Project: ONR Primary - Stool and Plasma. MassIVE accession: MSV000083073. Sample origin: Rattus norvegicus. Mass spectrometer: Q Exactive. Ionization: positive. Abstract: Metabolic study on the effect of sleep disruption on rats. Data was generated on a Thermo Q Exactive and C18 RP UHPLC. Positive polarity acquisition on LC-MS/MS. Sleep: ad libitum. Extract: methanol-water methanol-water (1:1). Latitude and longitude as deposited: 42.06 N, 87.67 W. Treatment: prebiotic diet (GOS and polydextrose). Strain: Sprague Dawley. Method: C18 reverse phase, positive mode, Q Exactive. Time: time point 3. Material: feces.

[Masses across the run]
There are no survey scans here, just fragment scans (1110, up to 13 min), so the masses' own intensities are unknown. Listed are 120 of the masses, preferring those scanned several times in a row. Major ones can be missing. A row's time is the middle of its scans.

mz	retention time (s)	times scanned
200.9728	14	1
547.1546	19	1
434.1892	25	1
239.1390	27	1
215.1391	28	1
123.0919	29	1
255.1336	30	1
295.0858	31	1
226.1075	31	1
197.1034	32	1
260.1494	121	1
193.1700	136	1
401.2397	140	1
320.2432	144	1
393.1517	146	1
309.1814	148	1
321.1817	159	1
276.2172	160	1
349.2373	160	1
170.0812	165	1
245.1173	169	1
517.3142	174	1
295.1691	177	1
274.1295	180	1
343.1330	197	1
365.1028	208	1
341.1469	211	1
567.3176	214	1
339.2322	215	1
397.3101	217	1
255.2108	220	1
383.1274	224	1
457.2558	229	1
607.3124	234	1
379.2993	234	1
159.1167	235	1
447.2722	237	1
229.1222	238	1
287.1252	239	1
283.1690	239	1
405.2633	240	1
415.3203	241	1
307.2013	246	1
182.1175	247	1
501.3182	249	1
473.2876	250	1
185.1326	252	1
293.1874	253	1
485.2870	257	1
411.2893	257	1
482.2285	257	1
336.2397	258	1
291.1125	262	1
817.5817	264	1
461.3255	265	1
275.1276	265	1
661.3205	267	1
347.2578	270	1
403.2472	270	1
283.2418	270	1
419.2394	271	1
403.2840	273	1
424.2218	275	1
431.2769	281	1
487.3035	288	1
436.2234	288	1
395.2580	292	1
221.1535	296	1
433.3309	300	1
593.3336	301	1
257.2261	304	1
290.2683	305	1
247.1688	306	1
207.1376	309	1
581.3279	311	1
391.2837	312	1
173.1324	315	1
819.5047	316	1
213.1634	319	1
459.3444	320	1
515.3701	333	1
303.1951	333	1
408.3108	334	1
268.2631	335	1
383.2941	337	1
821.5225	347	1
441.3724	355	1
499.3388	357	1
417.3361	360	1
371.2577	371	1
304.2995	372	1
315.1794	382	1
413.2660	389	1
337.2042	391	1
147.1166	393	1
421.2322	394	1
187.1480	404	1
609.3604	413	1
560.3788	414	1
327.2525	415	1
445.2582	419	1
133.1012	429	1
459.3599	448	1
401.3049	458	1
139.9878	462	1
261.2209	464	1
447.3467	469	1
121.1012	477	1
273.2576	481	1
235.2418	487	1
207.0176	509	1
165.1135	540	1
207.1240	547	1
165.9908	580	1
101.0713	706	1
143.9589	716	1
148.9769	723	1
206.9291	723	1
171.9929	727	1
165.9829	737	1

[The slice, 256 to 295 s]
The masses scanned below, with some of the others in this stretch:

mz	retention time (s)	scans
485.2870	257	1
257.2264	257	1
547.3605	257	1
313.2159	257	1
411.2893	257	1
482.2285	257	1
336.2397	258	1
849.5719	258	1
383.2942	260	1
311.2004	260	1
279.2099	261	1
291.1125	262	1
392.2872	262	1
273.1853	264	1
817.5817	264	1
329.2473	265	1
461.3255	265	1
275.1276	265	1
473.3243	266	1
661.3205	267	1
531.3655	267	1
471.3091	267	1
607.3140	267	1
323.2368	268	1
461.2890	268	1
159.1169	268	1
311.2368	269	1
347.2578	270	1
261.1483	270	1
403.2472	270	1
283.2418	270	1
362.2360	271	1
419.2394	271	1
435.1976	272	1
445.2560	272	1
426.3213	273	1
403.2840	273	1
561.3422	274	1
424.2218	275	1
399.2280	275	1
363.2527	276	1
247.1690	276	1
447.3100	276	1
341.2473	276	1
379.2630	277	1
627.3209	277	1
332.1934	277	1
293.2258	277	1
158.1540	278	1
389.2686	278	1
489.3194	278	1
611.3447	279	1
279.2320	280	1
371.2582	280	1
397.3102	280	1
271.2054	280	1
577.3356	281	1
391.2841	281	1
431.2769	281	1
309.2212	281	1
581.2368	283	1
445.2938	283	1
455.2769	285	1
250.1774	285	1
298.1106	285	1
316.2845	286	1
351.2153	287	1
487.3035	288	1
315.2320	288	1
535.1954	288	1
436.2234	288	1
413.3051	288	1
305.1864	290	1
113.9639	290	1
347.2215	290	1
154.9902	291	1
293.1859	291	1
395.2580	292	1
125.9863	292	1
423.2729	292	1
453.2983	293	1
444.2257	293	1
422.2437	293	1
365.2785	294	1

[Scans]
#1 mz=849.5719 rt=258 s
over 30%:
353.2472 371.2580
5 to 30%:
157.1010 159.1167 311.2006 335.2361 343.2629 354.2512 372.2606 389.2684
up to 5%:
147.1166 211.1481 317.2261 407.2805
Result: Ion formula C48H81O12+; adduct and structure open. Class: Steroids and steroid derivatives.
Annotated peaks: 147.1166 C11H15+ | 157.1010 C12H13+ | 159.1167 C12H15+ | 211.1481 C16H19+ | 311.2006 C21H27O2+ | 317.2261 C24H29+ | 343.2629 C23H35O2+ | 353.2472 C24H33O2+ | 371.2580 C24H35O3+ | 389.2684 C24H37O4+ | 407.2805 C24H39O5+

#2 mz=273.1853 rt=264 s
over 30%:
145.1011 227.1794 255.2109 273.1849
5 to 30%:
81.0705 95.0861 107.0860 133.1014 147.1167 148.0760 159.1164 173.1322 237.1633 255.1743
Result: Ion formula C18H25O2+; adduct and structure open.
Annotated peaks: 81.0705 C6H9+ (loss of C12H16O2) | 95.0861 C7H11+ (loss of C11H14O2) | 107.0860 C8H11+ (loss of C10H14O2) | 133.1014 C10H13+ (loss of C8H12O2) | 145.1011 C11H13+ (loss of C7H12O2) | 147.1167 C11H15+ (loss of C7H10O2) | 159.1164 C12H15+ (loss of C6H10O2) | 173.1322 C13H17+ (loss of C5H8O2) | 227.1794 C17H23+ (loss of CH2O2) | 237.1633 C18H21+ (loss of 2 H2O) | 255.1743 C18H23O+ (loss of H2O) | 273.1849 precursor

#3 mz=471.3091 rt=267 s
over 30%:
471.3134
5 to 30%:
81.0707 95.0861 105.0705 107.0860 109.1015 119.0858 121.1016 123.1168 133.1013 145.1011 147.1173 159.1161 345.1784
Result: Best formula C29H42O5 as [M+H]+; not identified further.
Annotated peaks: 81.0707 C6H9+ | 95.0861 C7H11+ | 105.0705 C8H9+ | 107.0860 C8H11+ | 109.1015 C8H13+ | 119.0858 C9H11+ | 123.1168 C9H15+ | 133.1013 C10H13+ | 145.1011 C11H13+ | 147.1173 C11H15+ | 159.1161 C12H15+ | 471.3134 precursor

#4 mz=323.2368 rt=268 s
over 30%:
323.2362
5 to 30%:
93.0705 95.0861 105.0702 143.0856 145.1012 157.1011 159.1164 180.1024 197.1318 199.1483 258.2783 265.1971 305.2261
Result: Ion formula C23H31O+; adduct and structure open. Class: Steroids and steroid derivatives.
Annotated peaks: 93.0705 C7H9+ | 95.0861 C7H11+ | 105.0702 C8H9+ | 143.0856 C11H11+ (loss of C12H20O) | 145.1012 C11H13+ (loss of C12H18O) | 157.1011 C12H13+ (loss of C11H18O) | 159.1164 C12H15+ (loss of C11H16O) | 197.1318 C15H17+ (loss of C8H14O) | 199.1483 C15H19+ (loss of C8H12O) | 305.2261 C23H29+ (loss of H2O) | 323.2362 precursor
Chance of each structure: C#CC1(C(C)=O)CCC2C3CCC4CC(=O)CCC4(C)C3CCC21C as [M+H-H2O]+ 0.12 | CC12CCC(=O)CC1CCC1C2CCC2(C)C1CCC21CCCC(=O)O1 as [M+H-2H2O]+ 0.04 | CC12CCC(=O)CC1CCC1C2CCC2(C)C(c3ccoc3)CCC12 as [M+H-H2O]+ 0.04 | Pregnenolone acetate, CC(=O)OC1CCC2(C)C(=CCC3C2CCC2(C)C(C(C)=O)CCC32)C1 as [M+H-2H2O]+ 0.04 | not listed 0.76

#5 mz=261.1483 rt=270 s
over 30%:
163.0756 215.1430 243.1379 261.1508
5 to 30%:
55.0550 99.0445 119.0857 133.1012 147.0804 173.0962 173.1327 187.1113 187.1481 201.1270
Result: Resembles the [M+H]+ spectrum of Terrecyclic Acid (C=C1C(=O)CC2C3CCC(C(=O)O)C12CC3(C)C, m/z 249.1485); the precursor differs by +C. Likely C16H20O3, observed as [M+H]+. The scaffold is a hypothesis.
Annotated peaks: 119.0857 C9H11+ (loss of C7H10O3) | 133.1012 C10H13+ (loss of C6H8O3) | 147.0804 C10H11O+ (loss of C6H10O2) | 163.0756 C10H11O2+ (loss of C6H10O) | 173.0962 C12H13O+ (loss of C4H8O2) | 173.1327 C13H17+ (loss of C3H4O3) | 187.1113 C13H15O+ (loss of C3H6O2) | 187.1481 C14H19+ (loss of C2H2O3) | 201.1270 C14H17O+ (loss of C2H4O2) | 215.1430 C15H19O+ (loss of CH2O2) | 243.1379 C16H19O2+ (loss of H2O) | 261.1508 precursor

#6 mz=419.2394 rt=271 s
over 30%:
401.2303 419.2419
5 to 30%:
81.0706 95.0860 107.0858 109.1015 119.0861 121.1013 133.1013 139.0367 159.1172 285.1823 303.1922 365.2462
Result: Best ion formula, uncertain: C22H36NaO6+. A better scan would help confirm this.
Annotated peaks: 81.0706 C6H9+ | 95.0860 C7H11+ | 107.0858 C8H11+ | 109.1015 C8H13+ | 119.0861 C9H11+ | 133.1013 C10H13+ | 139.0367 C5H8NaO3+ | 159.1172 C12H15+ | 285.1823 C17H26NaO2+ (loss of C5H10O4) | 401.2303 C22H34NaO5+ (loss of H2O) | 419.2419 precursor

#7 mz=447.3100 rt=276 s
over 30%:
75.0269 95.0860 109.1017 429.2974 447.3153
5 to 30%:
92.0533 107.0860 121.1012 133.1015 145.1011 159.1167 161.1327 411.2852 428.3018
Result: Best ion formula, uncertain: C27H43O5+.
Annotated peaks: 95.0860 C7H11+ | 107.0860 C8H11+ | 109.1017 C8H13+ | 133.1015 C10H13+ | 145.1011 C11H13+ | 159.1167 C12H15+ | 161.1327 C12H17+ | 447.3153 precursor

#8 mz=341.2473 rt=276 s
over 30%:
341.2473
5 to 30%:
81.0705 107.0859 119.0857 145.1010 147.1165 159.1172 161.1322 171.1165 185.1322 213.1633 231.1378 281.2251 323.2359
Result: C23H33O2+; most likely C23H36O4 as [M+H-2H2O]+. No structure assigned. Class: Steroids and steroid derivatives.
Annotated peaks: 81.0705 C6H9+ | 107.0859 C8H11+ | 119.0857 C9H11+ | 145.1010 C11H13+ (loss of C12H20O2) | 147.1165 C11H15+ (loss of C12H18O2) | 159.1172 C12H15+ (loss of C11H18O2) | 161.1322 C12H17+ (loss of C11H16O2) | 171.1165 C13H15+ (loss of C10H18O2) | 185.1322 C14H17+ (loss of C9H16O2) | 213.1633 C16H21+ (loss of C7H12O2) | 231.1378 C15H19O2+ (loss of C8H14) | 341.2473 precursor
Chance of each structure for C23H36O4 [M+H-2H2O]+: CC(CC(=O)O)C1CCC2C3C=CC4CC(O)CCC4(C)C3CC(O)C12C 0.08 | CC(CC(=O)O)C1C=CC2C3C(O)CC4CC(O)CCC4(C)C3CCC12C (in silico) 0.03 | not listed 0.89

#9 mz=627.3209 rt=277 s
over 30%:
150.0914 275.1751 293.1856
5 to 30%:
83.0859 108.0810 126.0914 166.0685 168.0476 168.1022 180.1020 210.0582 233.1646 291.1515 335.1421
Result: Best ion formula, uncertain: C33H47N4O6S+.
Annotated peaks: 83.0859 C6H11+ | 108.0810 C7H10N+ | 126.0914 C7H12NO+ | 150.0914 C9H12NO+ | 166.0685 C9H12NS+ | 168.0476 C8H10NOS+ | 168.1022 C9H14NO2+ | 180.1020 C10H14NO2+ | 210.0582 C10H12NO2S+ | 233.1646 C14H21N2O+ | 275.1751 C16H23N2O2+ | 293.1856 C16H25N2O3+

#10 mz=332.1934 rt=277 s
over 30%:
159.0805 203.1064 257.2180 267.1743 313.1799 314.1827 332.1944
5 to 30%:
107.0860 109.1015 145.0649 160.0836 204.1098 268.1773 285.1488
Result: Likely 15-Hydroxy-7-oxodehydroabietic acid, CC(C)(O)c1ccc2c(c1)C(=O)CC1C(C)(C(=O)O)CCCC21C or a close isomer (C20H26O4, [M+H]+). Class: Prenol lipids. The selected precursor is its M+1 isotope peak.

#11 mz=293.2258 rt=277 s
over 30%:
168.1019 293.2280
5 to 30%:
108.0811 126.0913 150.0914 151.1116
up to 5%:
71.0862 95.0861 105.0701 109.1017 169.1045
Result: Formula: undetermined. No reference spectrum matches.

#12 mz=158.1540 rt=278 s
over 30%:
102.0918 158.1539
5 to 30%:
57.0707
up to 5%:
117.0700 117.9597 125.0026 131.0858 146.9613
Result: C9H20NO+; most likely C9H19NO as [M+H]+. No structure assigned. A better scan would help confirm this.
Annotated peaks: 57.0707 C4H9+ (loss of C5H11NO) | 102.0918 C5H12NO+ (loss of C4H8) | 158.1539 precursor

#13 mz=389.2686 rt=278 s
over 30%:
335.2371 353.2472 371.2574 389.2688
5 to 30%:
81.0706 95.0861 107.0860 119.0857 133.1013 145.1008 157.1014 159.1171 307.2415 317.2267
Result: C24H37O4+; most likely C24H40O6 as [M+H-2H2O]+. No structure assigned. Class: Steroids and steroid derivatives.
Annotated peaks: 81.0706 C6H9+ | 95.0861 C7H11+ | 107.0860 C8H11+ | 119.0857 C9H11+ | 133.1013 C10H13+ | 145.1008 C11H13+ | 157.1014 C12H13+ | 159.1171 C12H15+ | 307.2415 C23H31+ | 317.2267 C24H29+ | 335.2371 C24H31O+ (loss of 3 H2O) | 353.2472 C24H33O2+ (loss of 2 H2O) | 389.2688 precursor
Chance of each structure: 3beta,7alpha,12alpha-Trihydroxychol-5-en-24-oic Acid, CC(CCC(=O)O)C1CCC2C3C(O)C=C4CC(O)CCC4(C)C3CC(O)C12C as [M+H-H2O]+ 0.11 | CC(CCC(=O)O)C1CCC2C3C(O)C(O)C4CC(O)CCC4(C)C3CC(O)C12C as [M+H-2H2O]+ 0.05 | CC(CCC(=O)O)C1CCC2C3C(=O)C(O)C4CC(O)CCC4(C)C3CCC12C as [M+H-H2O]+ 0.04 | not listed 0.80

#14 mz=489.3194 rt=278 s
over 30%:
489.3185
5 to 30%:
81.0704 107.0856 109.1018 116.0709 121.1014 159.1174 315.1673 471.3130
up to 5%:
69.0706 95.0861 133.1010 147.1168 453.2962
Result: C27H46NaO6+; most likely C27H46O6 as [M+Na]+. No structure assigned. Class: Steroids and steroid derivatives. A better scan would help confirm this.
Annotated peaks: 69.0706 C5H9+ | 81.0704 C6H9+ | 95.0861 C7H11+ | 107.0856 C8H11+ | 109.1018 C8H13+ | 133.1010 C10H13+ | 147.1168 C11H15+ | 159.1174 C12H15+ | 489.3185 precursor

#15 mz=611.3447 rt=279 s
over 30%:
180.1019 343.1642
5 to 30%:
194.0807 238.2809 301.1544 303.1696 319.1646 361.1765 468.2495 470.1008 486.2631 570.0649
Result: C33H47N4O7+; most likely C33H46N4O7 as [M+H]+. No structure assigned. Class: Tetrapyrroles and derivatives.
Annotated peaks: 180.1019 C10H14NO2+ | 194.0807 C10H12NO3+ | 301.1544 C17H21N2O3+ | 361.1765 C19H25N2O5+ | 468.2495 C26H34N3O5+ (loss of C7H13NO2) | 486.2631 C31H36NO4+

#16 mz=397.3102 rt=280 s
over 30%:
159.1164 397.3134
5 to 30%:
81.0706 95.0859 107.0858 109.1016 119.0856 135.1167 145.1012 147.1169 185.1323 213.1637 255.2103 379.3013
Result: Losses from the precursor: H2O to 379.3013. Fragments with one fitting formula: 147.1169 C11H15+, 145.1012 C11H13+, 135.1167 C10H15+, 119.0856 C9H11+, 109.1016 C8H13+, 107.0858 C8H11+, 95.0859 C7H11+. Formula: undetermined. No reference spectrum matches.

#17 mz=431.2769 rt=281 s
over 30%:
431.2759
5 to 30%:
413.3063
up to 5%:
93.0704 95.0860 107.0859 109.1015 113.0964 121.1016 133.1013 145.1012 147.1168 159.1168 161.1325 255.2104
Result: C24H40NaO5+; most likely C24H40O5 as [M+Na]+. No structure assigned. Class: Steroids and steroid derivatives.
Annotated peaks: 93.0704 C7H9+ | 95.0860 C7H11+ | 107.0859 C8H11+ | 109.1015 C8H13+ | 113.0964 C7H13O+ | 133.1013 C10H13+ | 145.1012 C11H13+ | 147.1168 C11H15+ | 159.1168 C12H15+ | 161.1325 C12H17+ | 255.2104 C19H27+ | 431.2759 precursor
Chance of each structure for C24H40O5 [M+Na]+: cholic acid, CC(CCC(=O)O)C1CCC2C3C(O)CC4CC(O)CCC4(C)C3CC(O)C12C 0.23 | CC(C(=O)OCCO)C1CCC2C3C(O)CC4CC(O)CCC4(C)C3CCC12C 0.05 | 3alpha,11beta,12beta-Trihydroxy-5beta-cholan-24-oic Acid, CC(CCC(=O)O)C1CCC2C3CCC4CC(O)CCC4(C)C3C(O)C(O)C12C 0.04 | 6a,12a-Dihydroxylithocholic acid, CC(CCC(=O)O)C1CCC2C3CC(O)C4CC(O)CCC4(C)C3CC(O)C12C 0.04 | 1,3,12-Trihydroxycholan-24-oic acid, CC(CCC(=O)O)C1CCC2C3CCC4CC(O)CC(O)C4(C)C3CC(O)C12C 0.03 | not listed 0.61

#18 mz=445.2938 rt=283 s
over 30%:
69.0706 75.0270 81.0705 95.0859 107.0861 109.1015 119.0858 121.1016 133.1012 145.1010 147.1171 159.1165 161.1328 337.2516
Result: Fragments with one fitting formula: 161.1328 C12H17+, 159.1165 C12H15+, 147.1171 C11H15+, 145.1010 C11H13+, 133.1012 C10H13+, 119.0858 C9H11+, 109.1015 C8H13+, 107.0861 C8H11+, 95.0859 C7H11+. Formula: undetermined. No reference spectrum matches.

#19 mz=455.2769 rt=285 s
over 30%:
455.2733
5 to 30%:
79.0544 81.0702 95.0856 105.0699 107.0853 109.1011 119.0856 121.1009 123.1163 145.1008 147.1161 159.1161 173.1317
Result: Fragments with one fitting formula: 119.0856 C9H11+, 109.1011 C8H13+, 107.0853 C8H11+, 105.0699 C8H9+, 95.0856 C7H11+, 81.0702 C6H9+, 79.0544 C6H7+. Formula: undetermined. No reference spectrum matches.

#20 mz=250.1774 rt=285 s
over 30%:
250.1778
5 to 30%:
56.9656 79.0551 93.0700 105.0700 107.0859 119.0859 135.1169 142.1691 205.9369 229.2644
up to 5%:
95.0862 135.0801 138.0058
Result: Tentatively 13-aminotridec-8-enoic acid, NCCCCC=CCCCCCCC(=O)O or a related isomer (C13H25NO2, [M+Na]+). Class: Fatty Acyls. This ion alone may not settle the call.
Annotated peaks: 79.0551 C6H7+ | 93.0700 C7H9+ | 95.0862 C7H11+ (loss of C6H14NNaO2) | 105.0700 C8H9+ | 107.0859 C8H11+ | 119.0859 C9H11+ | 135.0801 C9H11O+ | 135.1169 C10H15+ | 250.1778 precursor

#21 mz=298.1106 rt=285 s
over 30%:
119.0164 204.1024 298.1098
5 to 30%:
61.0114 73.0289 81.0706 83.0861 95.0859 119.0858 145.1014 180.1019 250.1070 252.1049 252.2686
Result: Losses from the precursor: CH2O2 to 252.1049, CH4S to 250.1070. Formula candidates: C14H20NO4S+, score 0.88. The first would be C14H19NO4S as [M+H]+. If C14H20NO4S+: peaks explained: 252.1049 C13H18NO2S+, 250.1070 C13H16NO4+, 204.1024 C12H14NO2+, 180.1019 C10H14NO2+, 145.1014 C11H13+, 119.0858 C9H11+, 119.0164 C4H7O2S+, 95.0859 C7H11+, 83.0861 C6H11+, 81.0706 C6H9+, 73.0289 C3H5O2+, 61.0114 C2H5S+. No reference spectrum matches.

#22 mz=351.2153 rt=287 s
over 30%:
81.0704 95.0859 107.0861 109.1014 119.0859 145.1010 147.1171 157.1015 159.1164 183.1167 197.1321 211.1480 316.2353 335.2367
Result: Best ion formula, uncertain: C20H31O5+.
Annotated peaks: 81.0704 C6H9+ | 95.0859 C7H11+ | 107.0861 C8H11+ | 109.1014 C8H13+ | 119.0859 C9H11+ | 145.1010 C11H13+ | 147.1171 C11H15+ | 157.1015 C12H13+ (loss of C8H18O5) | 159.1164 C12H15+ (loss of C8H16O5) | 183.1167 C14H15+

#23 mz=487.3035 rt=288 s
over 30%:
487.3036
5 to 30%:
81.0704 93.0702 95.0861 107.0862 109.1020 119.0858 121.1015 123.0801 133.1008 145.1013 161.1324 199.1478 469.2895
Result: C27H44NaO6+; most likely C27H44O6 as [M+Na]+. No structure assigned. A better scan would help confirm this.
Annotated peaks: 81.0704 C6H9+ | 93.0702 C7H9+ | 95.0861 C7H11+ | 107.0862 C8H11+ | 109.1020 C8H13+ | 119.0858 C9H11+ | 123.0801 C8H11O+ | 133.1008 C10H13+ | 145.1013 C11H13+ | 161.1324 C12H17+ | 199.1478 C15H19+ | 487.3036 precursor

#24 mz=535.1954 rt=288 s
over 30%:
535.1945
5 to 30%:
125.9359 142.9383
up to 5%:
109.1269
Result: Best ion formula, uncertain: C30H31O9+. This ion alone may not settle the call.

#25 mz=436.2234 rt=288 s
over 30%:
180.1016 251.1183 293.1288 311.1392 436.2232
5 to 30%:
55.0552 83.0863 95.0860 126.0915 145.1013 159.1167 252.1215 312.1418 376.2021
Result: Fragments with one fitting formula: 159.1167 C12H15+, 145.1013 C11H13+, 126.0915 C7H12NO+, 95.0860 C7H11+. Formula candidates: C25H30N3O4+, score 0.09. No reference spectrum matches.

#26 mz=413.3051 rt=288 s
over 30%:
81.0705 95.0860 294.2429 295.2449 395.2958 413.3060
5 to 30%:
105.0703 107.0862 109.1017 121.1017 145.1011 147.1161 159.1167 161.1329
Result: Ion formula C27H41O3+; adduct and structure open. Class: Steroids and steroid derivatives.
Annotated peaks: 81.0705 C6H9+ | 95.0860 C7H11+ | 105.0703 C8H9+ | 107.0862 C8H11+ | 109.1017 C8H13+ | 145.1011 C11H13+ | 147.1161 C11H15+ | 159.1167 C12H15+ | 161.1329 C12H17+ | 395.2958 C27H39O2+ (loss of H2O) | 413.3060 precursor
Chance of each structure: Calcipotriol, C=C1C(=CC=C2CCCC3(C)C2CCC3C(C)C=CC(O)C2CC2)CC(O)CC1O as [M+H]+ 0.06 | CC(CCC(O)C(C)C(=O)O)C1CCC2C3C(O)C=C4CC(O)CCC4(C)C3CCC12C as [M+H-2H2O]+ 0.05 | CC(CCCC(C)(O)C(=O)O)C1CCC2C3C(O)C=C4CC(O)CCC4(C)C3CCC12C as [M+H-2H2O]+ 0.04 | CC(CCC(O)(O)C(C)C(=O)O)C1CCC2C3CC=C4CC(O)CCC4(C)C3CCC12C as [M+H-2H2O]+ 0.03 | not listed 0.82

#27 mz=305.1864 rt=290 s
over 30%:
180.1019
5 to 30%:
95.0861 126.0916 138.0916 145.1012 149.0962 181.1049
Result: Best ion formula, uncertain: C17H25N2O3+. A better scan would help confirm this.
Annotated peaks: 95.0861 C7H11+ | 126.0916 C7H12NO+ (loss of C10H13NO2) | 138.0916 C8H12NO+ (loss of C9H13NO2) | 145.1012 C11H13+ (loss of C6H12N2O3) | 149.0962 C10H13O+ (loss of C7H12N2O2) | 180.1019 C10H14NO2+ (loss of C7H11NO)

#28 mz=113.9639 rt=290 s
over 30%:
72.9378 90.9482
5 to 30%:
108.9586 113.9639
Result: Reads as iron adduct ion (FeC2H4NO+).

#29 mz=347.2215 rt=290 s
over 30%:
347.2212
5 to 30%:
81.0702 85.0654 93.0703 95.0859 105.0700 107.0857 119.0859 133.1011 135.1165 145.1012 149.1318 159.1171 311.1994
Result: C21H31O4+; most likely C21H30O4 as [M+H]+. No structure assigned.
Annotated peaks: 81.0702 C6H9+ | 85.0654 C5H9O+ | 93.0703 C7H9+ | 95.0859 C7H11+ | 105.0700 C8H9+ | 107.0857 C8H11+ | 119.0859 C9H11+ | 133.1011 C10H13+ | 135.1165 C10H15+ | 145.1012 C11H13+ | 149.1318 C11H17+ (loss of C10H14O4) | 159.1171 C12H15+ (loss of C9H16O4) | 347.2212 precursor
Chance of each structure: CC(=O)C1CCC2C3=CC(=O)C4CC(O)C(O)CC4(C)C3CCC12C as [M+H]+ 0.07 | CC(=O)C1CCC2C3CCC4=CC(=O)C(O)C(O)C4(C)C3CCC12C as [M+H]+ 0.04 | Tetrahydrocortisone, CC12CCC(O)CC1CCC1C2C(=O)CC2(C)C1CCC2(O)C(=O)CO as [M+H-H2O]+ 0.04 | CC12CC(=O)C3C(CCC4CC(O)CCC43C)C1CC=C2CC(=O)O as [M+H]+ 0.03 | not listed 0.82

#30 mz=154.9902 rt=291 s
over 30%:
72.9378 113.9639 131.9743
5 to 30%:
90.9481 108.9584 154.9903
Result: Reads as inorganic or metal-containing ion.

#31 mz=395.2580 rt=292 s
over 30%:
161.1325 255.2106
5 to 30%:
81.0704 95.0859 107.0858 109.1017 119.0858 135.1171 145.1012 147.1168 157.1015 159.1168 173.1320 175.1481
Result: Ion formula C26H35O3+; adduct and structure open. This ion alone may not settle the call.
Annotated peaks: 81.0704 C6H9+ | 95.0859 C7H11+ | 107.0858 C8H11+ | 109.1017 C8H13+ | 119.0858 C9H11+ | 135.1171 C10H15+ | 145.1012 C11H13+ | 147.1168 C11H15+ | 157.1015 C12H13+ | 159.1168 C12H15+ | 161.1325 C12H17+ | 173.1320 C13H17+ | 175.1481 C13H19+ | 255.2106 C19H27+ (loss of C7H8O3)

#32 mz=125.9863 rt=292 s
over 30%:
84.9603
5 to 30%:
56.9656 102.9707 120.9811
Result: Reads as calcium adduct ion (CaC3H4NO2+).

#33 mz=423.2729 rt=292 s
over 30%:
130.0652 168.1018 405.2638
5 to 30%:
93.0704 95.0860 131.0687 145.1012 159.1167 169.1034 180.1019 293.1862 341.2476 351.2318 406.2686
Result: Ion formula C24H39O6+; adduct and structure open. A better scan would help confirm this. Some main peaks are unassigned, so the spectrum may be mixed.

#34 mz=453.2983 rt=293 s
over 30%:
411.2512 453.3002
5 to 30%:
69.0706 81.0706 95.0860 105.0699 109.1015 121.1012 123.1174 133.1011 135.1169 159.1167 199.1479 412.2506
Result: Losses from the precursor: C3H6 to 411.2512. Fragments with one fitting formula: 159.1167 C12H15+, 135.1169 C10H15+, 133.1011 C10H13+, 123.1174 C9H15+, 109.1015 C8H13+, 105.0699 C8H9+, 95.0860 C7H11+. Formula: undetermined. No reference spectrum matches.

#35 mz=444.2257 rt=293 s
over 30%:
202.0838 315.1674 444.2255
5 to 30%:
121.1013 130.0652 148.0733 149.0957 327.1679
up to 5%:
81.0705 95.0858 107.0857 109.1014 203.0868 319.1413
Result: Best ion formula, uncertain: C25H31N3NaO3+.
Annotated peaks: 81.0705 C6H9+ | 95.0858 C7H11+ | 107.0857 C8H11+ | 109.1014 C8H13+ | 130.0652 C9H8N+ | 148.0733 C7H11NNaO+ | 149.0957 C10H13O+ | 202.0838 C10H13NNaO2+ | 315.1674 C16H24N2NaO3+ (loss of C9H7N) | 319.1413 C18H20N2NaO2+ (loss of C7H11NO) | 327.1679 C17H24N2NaO3+ (loss of C8H7N) | 444.2255 precursor

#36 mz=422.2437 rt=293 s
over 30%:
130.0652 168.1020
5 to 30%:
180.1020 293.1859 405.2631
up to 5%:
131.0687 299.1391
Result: C25H32N3O3+; most likely C25H31N3O3 as [M+H]+. No structure assigned.
Annotated peaks: 130.0652 C9H8N+ | 168.1020 C9H14NO2+ | 180.1020 C10H14NO2+ | 293.1859 C16H25N2O3+ (loss of C9H7N) | 299.1391 C17H19N2O3+ (loss of C8H13N)

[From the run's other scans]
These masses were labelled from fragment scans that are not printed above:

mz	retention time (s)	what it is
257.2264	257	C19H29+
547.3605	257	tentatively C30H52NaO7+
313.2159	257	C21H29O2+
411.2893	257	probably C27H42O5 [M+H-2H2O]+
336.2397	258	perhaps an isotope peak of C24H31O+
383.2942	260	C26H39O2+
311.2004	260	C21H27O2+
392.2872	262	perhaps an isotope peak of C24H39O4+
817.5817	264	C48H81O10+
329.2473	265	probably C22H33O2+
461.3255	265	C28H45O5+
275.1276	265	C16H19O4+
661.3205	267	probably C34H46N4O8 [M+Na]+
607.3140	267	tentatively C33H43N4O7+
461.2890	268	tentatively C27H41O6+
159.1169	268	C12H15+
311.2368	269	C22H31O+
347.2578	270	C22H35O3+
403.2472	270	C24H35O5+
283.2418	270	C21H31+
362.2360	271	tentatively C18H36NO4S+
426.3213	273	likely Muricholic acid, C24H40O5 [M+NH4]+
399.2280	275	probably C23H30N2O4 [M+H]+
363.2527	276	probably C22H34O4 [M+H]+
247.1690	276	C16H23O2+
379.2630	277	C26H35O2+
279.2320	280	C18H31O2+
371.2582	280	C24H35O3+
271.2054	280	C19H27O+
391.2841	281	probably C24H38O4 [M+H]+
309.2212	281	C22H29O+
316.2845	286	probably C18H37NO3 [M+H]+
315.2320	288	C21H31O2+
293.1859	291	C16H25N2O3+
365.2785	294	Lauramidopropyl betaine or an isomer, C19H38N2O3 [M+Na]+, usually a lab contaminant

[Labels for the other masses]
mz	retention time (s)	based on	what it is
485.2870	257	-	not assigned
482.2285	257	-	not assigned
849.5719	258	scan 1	C48H81O12+
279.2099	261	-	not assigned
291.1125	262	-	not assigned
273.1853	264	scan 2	C18H25O2+
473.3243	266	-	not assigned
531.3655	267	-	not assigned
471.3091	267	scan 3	probably C29H42O5 [M+H]+
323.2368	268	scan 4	C23H31O+
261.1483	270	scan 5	probably C16H20O3 [M+H]+
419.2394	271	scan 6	tentatively C22H36NaO6+
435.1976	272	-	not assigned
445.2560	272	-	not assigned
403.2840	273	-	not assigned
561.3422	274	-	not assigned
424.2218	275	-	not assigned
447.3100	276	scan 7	tentatively C27H43O5+
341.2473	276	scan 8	probably C23H36O4 [M+H-2H2O]+
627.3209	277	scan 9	tentatively C33H47N4O6S+
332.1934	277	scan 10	perhaps an isotope peak of C20H27O4+
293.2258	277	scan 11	not assigned
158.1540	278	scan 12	probably C9H19NO [M+H]+
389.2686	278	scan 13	probably C24H40O6 [M+H-2H2O]+
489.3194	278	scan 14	probably C27H46O6 [M+Na]+
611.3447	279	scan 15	probably C33H46N4O7 [M+H]+
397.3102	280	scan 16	not assigned
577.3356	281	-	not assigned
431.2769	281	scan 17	probably C24H40O5 [M+Na]+
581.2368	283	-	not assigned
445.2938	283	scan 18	not assigned
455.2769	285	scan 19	not assigned
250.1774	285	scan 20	tentatively 13-aminotridec-8-enoic acid or an isomer, C13H25NO2 [M+Na]+
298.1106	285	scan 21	not assigned
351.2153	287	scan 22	tentatively C20H31O5+
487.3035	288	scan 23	probably C27H44O6 [M+Na]+
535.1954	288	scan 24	tentatively C30H31O9+
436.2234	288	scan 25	not assigned
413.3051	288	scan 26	C27H41O3+
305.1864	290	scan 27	tentatively C17H25N2O3+
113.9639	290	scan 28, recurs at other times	probably an iron adduct ion (perhaps background, or a peak's tail)
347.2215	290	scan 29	probably C21H30O4 [M+H]+
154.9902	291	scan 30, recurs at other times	probably an inorganic or metal-containing ion (perhaps background, or a peak's tail)
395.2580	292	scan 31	probably C26H35O3+
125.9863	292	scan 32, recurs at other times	probably a calcium adduct ion (perhaps background, or a peak's tail)
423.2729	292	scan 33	probably C24H39O6+ (the spectrum may be mixed)
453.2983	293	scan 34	not assigned
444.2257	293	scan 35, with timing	probably [M+Na]+ of the molecule that gives 422.2437 (C25H31N3O3)
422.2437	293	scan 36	probably C25H31N3O3 [M+H]+

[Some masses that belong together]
- At 293 s, 2 masses probably come from one molecule, C25H31N3O3: 422.2437 [M+H]+ and 444.2257 [M+Na]+.